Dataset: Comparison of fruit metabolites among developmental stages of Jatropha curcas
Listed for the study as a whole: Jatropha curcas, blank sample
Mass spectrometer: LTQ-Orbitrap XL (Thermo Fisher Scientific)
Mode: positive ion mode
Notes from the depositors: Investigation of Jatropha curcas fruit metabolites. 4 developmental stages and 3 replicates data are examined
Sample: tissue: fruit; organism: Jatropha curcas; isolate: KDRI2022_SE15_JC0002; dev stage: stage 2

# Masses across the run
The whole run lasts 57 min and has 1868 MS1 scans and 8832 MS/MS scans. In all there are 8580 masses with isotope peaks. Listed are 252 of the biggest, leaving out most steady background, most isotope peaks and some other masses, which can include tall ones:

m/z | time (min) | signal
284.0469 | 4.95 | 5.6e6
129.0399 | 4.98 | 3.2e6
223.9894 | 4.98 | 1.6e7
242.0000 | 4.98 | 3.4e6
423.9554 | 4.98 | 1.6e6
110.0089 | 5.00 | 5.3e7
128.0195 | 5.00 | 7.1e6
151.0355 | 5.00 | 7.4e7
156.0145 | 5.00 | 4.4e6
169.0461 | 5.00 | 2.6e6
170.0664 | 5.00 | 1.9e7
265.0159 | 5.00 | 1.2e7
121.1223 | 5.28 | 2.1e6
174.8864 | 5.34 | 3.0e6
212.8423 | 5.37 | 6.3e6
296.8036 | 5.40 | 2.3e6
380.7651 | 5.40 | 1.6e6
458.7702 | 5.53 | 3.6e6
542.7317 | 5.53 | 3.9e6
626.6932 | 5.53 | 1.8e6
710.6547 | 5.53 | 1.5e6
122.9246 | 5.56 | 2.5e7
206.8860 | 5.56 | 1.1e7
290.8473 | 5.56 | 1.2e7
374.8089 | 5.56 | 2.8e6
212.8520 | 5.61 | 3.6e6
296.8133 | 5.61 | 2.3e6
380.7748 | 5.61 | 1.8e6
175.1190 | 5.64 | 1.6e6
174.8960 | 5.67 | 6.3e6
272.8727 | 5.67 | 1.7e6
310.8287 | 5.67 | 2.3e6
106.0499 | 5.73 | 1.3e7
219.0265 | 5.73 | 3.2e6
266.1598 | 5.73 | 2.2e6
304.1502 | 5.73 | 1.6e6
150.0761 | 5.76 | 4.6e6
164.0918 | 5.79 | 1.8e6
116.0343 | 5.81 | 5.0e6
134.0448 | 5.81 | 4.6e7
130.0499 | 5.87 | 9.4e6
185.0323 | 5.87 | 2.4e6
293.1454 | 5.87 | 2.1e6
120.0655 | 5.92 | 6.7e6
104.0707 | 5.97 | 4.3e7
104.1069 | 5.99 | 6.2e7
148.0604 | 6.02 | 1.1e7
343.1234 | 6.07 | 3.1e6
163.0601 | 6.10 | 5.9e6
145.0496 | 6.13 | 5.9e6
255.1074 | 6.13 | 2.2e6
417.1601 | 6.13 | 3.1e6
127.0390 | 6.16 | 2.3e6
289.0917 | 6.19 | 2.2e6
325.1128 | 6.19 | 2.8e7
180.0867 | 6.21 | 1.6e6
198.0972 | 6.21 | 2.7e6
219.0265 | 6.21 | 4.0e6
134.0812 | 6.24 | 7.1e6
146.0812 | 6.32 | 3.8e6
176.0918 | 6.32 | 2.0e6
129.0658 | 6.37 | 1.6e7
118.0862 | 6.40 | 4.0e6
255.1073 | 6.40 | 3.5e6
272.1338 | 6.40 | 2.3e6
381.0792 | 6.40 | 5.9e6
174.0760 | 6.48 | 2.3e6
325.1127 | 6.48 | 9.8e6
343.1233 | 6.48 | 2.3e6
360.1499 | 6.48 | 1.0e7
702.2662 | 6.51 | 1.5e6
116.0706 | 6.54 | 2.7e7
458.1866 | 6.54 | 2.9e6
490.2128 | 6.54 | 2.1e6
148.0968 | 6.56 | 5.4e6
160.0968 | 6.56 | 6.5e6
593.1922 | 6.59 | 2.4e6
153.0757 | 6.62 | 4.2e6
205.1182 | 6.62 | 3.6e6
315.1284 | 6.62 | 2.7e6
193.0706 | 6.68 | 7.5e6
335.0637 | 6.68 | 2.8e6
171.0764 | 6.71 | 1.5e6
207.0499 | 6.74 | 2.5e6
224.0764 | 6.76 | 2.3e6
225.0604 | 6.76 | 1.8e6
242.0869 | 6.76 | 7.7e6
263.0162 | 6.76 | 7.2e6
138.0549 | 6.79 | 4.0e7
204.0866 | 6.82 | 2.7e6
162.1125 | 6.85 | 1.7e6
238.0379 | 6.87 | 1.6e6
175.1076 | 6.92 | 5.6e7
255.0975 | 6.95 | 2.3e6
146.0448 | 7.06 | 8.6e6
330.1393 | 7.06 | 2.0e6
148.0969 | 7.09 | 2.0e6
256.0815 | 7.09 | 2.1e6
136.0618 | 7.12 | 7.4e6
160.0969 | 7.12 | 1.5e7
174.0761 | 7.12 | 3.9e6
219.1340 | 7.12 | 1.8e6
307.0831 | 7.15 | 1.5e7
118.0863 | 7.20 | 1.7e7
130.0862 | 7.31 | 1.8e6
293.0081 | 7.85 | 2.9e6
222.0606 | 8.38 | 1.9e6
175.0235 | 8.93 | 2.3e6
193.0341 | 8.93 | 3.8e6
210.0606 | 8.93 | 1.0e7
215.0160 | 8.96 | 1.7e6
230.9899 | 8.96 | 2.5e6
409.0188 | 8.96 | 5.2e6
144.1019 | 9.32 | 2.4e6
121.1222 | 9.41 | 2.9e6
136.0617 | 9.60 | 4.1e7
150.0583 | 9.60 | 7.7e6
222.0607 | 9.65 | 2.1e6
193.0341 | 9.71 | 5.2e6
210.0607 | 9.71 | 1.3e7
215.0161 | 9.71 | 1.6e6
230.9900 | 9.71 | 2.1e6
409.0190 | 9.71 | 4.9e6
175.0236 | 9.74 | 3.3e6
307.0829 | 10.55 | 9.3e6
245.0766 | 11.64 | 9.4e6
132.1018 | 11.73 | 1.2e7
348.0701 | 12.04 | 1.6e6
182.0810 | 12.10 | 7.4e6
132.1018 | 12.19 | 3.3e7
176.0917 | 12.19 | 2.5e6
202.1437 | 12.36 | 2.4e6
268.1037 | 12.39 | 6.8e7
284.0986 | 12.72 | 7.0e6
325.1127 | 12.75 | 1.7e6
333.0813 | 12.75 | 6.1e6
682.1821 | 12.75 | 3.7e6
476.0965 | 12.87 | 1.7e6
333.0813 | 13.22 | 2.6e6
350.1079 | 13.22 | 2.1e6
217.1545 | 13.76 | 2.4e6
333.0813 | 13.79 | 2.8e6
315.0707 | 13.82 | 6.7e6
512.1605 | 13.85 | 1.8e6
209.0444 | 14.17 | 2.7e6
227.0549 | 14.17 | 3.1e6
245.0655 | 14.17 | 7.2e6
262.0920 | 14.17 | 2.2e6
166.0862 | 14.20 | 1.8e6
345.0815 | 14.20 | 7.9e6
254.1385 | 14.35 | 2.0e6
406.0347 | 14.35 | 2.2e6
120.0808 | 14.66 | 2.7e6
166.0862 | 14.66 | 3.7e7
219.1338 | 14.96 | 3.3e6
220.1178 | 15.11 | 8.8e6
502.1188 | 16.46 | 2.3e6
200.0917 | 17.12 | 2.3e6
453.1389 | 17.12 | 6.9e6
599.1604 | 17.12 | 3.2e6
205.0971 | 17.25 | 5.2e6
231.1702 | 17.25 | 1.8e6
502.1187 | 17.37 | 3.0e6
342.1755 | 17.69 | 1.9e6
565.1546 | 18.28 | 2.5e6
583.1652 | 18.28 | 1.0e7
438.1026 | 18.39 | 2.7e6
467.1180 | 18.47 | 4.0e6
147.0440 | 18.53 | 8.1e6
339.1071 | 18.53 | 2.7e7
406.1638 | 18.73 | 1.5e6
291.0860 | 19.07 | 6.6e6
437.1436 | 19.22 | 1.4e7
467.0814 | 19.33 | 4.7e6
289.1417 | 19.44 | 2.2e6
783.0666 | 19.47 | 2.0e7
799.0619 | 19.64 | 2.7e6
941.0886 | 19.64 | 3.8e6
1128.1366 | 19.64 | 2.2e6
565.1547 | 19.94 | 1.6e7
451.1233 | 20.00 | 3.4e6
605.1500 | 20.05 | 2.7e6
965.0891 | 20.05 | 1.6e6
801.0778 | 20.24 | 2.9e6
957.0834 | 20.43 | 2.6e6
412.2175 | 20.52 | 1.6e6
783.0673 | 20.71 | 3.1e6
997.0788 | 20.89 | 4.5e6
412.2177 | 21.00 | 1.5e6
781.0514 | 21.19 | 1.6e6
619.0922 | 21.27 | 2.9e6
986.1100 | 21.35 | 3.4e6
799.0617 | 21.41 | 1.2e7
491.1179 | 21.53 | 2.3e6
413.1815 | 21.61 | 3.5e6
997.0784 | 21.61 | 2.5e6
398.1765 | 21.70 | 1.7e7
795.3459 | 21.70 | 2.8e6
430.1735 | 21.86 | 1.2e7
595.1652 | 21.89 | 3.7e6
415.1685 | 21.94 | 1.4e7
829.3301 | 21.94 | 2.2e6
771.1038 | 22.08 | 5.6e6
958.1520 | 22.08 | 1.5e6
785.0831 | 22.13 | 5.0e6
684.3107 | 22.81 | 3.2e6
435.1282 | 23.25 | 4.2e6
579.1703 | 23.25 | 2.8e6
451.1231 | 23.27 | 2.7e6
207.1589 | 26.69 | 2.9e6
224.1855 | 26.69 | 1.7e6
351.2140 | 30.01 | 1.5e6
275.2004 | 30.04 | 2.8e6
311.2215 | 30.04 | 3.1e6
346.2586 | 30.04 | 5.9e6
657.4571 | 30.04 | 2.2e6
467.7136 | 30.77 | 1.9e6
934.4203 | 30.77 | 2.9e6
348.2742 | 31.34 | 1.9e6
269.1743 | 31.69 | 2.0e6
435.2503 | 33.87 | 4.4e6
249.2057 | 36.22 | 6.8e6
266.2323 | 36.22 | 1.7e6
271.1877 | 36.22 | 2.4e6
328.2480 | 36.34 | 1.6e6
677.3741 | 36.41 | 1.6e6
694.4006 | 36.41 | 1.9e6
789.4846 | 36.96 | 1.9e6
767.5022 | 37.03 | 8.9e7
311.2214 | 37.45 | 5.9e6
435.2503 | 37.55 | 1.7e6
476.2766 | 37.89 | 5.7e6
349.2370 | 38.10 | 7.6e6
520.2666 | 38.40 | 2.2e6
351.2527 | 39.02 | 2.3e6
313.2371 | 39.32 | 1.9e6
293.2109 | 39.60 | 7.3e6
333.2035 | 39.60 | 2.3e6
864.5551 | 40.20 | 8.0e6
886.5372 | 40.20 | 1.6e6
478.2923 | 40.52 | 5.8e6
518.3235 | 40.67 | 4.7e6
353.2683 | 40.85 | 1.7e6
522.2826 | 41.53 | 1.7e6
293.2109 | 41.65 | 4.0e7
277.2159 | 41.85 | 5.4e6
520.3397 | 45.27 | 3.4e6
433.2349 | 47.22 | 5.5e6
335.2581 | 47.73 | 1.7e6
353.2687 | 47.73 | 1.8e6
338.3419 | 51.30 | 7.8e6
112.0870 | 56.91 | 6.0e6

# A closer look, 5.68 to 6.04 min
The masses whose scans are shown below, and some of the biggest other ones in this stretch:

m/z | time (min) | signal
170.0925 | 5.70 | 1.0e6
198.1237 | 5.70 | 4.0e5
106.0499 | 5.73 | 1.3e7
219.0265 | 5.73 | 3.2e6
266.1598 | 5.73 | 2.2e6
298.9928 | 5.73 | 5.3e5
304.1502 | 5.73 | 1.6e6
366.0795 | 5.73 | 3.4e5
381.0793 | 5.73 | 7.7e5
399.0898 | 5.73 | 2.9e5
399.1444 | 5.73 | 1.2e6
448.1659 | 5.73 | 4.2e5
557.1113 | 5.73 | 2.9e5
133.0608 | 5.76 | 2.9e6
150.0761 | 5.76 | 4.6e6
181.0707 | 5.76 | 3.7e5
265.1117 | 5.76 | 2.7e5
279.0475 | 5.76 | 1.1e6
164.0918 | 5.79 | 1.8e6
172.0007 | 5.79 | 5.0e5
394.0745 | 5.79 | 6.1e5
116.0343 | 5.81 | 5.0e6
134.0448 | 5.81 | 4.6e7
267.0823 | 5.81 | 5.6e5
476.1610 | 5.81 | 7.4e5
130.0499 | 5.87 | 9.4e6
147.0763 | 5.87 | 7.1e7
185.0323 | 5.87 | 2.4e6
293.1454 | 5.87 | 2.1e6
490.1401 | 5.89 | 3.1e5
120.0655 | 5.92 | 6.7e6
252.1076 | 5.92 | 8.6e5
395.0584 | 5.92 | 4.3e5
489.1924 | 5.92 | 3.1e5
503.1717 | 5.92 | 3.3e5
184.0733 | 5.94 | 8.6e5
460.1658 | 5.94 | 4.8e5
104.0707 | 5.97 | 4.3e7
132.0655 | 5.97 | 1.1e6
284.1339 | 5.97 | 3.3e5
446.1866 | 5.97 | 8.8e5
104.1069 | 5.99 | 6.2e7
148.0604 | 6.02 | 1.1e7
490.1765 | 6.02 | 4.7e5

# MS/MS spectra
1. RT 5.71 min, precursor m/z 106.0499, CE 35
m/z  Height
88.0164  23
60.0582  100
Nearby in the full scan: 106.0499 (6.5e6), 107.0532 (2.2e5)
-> Ion formula C3H8NO3+; adduct and structure open.

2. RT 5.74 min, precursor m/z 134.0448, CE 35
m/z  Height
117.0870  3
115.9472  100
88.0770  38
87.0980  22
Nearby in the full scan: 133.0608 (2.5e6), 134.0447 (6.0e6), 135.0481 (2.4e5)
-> Best ion formula, uncertain: C4H8NO4+. Some main peaks are unassigned, so the spectrum may be mixed.

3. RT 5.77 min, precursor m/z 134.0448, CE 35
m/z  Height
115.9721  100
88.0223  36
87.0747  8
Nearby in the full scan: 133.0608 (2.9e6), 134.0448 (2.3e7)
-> Ion formula C4H8NO4+; adduct and structure open. Some main peaks are unassigned, so the spectrum may be mixed.

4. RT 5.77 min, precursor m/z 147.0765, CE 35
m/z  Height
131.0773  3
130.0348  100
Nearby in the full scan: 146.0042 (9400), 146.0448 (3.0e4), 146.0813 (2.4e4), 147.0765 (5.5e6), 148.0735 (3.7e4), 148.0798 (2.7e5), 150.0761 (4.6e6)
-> Best ion formula, uncertain: C5H11N2O3+. A better scan would help confirm this. Some main peaks are unassigned, so the spectrum may be mixed.

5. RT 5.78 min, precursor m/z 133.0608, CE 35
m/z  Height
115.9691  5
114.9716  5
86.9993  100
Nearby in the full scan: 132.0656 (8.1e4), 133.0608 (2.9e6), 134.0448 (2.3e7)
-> Best ion formula, uncertain: C4H9N2O3+. Some main peaks are unassigned, so the spectrum may be mixed.

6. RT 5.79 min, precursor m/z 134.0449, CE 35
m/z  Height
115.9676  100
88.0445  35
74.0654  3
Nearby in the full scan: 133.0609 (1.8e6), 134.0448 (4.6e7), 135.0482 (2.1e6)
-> Best ion formula, uncertain: C4H8NO4+. A better scan would help confirm this. Some main peaks are unassigned, so the spectrum may be mixed.

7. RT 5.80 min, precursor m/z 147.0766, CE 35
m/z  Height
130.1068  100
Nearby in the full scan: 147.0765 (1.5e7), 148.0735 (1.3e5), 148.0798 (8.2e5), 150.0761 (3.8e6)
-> Best ion formula, uncertain: C5H11N2O3+. This ion alone may not settle the call. Some main peaks are unassigned, so the spectrum may be mixed.

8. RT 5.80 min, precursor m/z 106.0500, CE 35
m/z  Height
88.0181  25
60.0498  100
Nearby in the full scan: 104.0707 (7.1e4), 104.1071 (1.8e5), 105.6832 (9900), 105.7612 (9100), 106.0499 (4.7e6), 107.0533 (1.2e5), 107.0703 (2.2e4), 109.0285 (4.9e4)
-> Best ion formula, uncertain: C3H8NO3+. A better scan would help confirm this. Some main peaks are unassigned, so the spectrum may be mixed.

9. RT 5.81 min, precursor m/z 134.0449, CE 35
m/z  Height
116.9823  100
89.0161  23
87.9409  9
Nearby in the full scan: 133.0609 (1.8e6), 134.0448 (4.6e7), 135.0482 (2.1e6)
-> Best ion formula, uncertain: C4H8NO4+. A better scan would help confirm this. Some main peaks are unassigned, so the spectrum may be mixed.

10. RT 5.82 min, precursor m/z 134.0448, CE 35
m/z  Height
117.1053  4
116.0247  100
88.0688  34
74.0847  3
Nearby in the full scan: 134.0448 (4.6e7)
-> Best ion formula, uncertain: C4H8NO4+. A better scan would help confirm this. Some main peaks are unassigned, so the spectrum may be mixed.

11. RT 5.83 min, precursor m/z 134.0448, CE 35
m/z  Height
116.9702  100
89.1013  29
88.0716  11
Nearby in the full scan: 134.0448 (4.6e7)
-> Best ion formula, uncertain: C4H8NO4+. A better scan would help confirm this. Some main peaks are unassigned, so the spectrum may be mixed.

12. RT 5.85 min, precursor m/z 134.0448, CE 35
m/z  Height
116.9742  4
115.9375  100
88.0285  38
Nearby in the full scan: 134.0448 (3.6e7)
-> Best ion formula, uncertain: C4H8NO4+. A better scan would help confirm this. Some main peaks are unassigned, so the spectrum may be mixed.

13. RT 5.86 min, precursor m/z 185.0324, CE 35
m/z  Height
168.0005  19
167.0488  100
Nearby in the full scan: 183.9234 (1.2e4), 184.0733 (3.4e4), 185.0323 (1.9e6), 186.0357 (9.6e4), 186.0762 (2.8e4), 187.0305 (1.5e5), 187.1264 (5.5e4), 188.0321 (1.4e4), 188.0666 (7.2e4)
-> Comes out with scan 4, and together they fit one molecule, C5H10N2O3, as [M+H]+ there and [M+K]+ here. So this ion is probably C5H10KN2O3+.

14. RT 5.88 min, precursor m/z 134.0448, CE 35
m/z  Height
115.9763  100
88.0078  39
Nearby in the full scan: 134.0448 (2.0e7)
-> Best ion formula, uncertain: C4H8NO4+. A better scan would help confirm this. Some main peaks are unassigned, so the spectrum may be mixed.

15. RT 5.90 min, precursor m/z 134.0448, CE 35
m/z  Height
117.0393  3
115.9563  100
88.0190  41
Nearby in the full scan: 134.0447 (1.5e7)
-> Best ion formula, uncertain: C4H8NO4+. A better scan would help confirm this. Some main peaks are unassigned, so the spectrum may be mixed.

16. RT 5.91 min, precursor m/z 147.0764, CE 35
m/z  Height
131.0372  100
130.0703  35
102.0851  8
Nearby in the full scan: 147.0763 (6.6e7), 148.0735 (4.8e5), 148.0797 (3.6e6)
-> Best ion formula, uncertain: C5H11N2O3+. A better scan would help confirm this. Some main peaks are unassigned, so the spectrum may be mixed.

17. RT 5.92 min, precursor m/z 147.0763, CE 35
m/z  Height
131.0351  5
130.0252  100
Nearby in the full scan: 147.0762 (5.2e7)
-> Best ion formula, uncertain: C5H11N2O3+. A better scan would help confirm this. Some main peaks are unassigned, so the spectrum may be mixed.

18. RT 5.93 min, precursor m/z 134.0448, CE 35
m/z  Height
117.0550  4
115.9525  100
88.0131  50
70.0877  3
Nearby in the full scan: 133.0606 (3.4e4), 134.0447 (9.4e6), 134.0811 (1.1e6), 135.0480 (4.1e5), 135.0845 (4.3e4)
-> Best ion formula, uncertain: C4H8NO4+. Some main peaks are unassigned, so the spectrum may be mixed.

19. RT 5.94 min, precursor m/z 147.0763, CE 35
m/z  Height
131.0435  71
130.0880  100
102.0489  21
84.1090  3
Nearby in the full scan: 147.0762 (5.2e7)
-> Best ion formula, uncertain: C5H11N2O3+. A better scan would help confirm this. Some main peaks are unassigned, so the spectrum may be mixed.

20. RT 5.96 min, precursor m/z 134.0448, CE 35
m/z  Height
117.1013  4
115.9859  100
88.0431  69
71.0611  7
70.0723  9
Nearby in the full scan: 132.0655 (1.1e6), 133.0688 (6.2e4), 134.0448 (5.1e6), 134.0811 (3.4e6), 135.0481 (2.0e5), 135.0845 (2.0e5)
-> Best ion formula, uncertain: C4H8NO4+. Some main peaks are unassigned, so the spectrum may be mixed.

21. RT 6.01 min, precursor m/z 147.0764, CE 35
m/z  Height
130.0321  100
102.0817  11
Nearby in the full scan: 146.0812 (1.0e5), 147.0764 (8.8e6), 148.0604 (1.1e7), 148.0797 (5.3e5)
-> Best ion formula, uncertain: C5H11N2O3+. A better scan would help confirm this. Some main peaks are unassigned, so the spectrum may be mixed.

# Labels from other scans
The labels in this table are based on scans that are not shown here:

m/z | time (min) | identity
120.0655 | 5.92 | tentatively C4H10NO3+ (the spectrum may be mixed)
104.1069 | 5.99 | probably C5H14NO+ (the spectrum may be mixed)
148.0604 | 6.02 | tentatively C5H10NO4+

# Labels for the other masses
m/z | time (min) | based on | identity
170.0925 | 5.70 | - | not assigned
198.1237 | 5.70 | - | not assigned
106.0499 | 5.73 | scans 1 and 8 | probably C3H8NO3+
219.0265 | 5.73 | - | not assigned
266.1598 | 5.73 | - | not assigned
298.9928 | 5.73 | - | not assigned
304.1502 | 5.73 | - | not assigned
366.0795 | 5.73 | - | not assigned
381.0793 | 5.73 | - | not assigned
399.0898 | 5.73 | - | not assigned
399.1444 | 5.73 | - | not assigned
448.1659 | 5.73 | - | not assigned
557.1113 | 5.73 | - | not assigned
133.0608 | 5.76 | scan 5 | tentatively C4H9N2O3+ (the spectrum may be mixed)
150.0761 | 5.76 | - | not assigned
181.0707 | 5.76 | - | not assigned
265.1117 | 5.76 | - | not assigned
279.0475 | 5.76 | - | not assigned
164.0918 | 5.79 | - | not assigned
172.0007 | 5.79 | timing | probably [M+K]+ of the molecule that gives 134.0448 (tentatively C4H7NO4)
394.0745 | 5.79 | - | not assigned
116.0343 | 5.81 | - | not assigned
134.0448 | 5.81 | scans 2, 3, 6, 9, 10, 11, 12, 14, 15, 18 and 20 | tentatively C4H8NO4+ (the spectrum may be mixed), which with 172.0007 and 267.0823 fits [M+H]+ of C4H7NO4
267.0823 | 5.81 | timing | probably [2M+H]+ of the molecule that gives 134.0448 (tentatively C4H7NO4)
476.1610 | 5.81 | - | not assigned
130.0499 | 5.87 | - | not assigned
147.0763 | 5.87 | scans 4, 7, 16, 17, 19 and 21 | tentatively C5H11N2O3+ (the spectrum may be mixed), which with 185.0323 and 293.1454 fits [M+H]+ of C5H10N2O3
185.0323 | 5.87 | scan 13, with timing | probably [M+K]+ of the molecule that gives 147.0763 (tentatively C5H10N2O3)
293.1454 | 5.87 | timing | probably [2M+H]+ of the molecule that gives 147.0763 (tentatively C5H10N2O3)
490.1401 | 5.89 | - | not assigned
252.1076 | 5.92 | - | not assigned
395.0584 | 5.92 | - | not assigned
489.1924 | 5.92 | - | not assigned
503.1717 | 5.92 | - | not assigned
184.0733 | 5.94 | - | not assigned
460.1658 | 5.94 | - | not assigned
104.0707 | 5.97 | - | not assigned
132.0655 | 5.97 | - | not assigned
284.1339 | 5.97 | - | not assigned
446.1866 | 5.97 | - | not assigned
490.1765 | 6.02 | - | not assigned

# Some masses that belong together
- At 5.81 min, 3 masses probably come from one molecule, C4H7NO4: 134.0448 [M+H]+, 172.0007 [M+K]+ and 267.0823 [2M+H]+.
- At 5.87 min, 3 masses probably come from one molecule, C5H10N2O3: 147.0763 [M+H]+, 185.0323 [M+K]+ and 293.1454 [2M+H]+.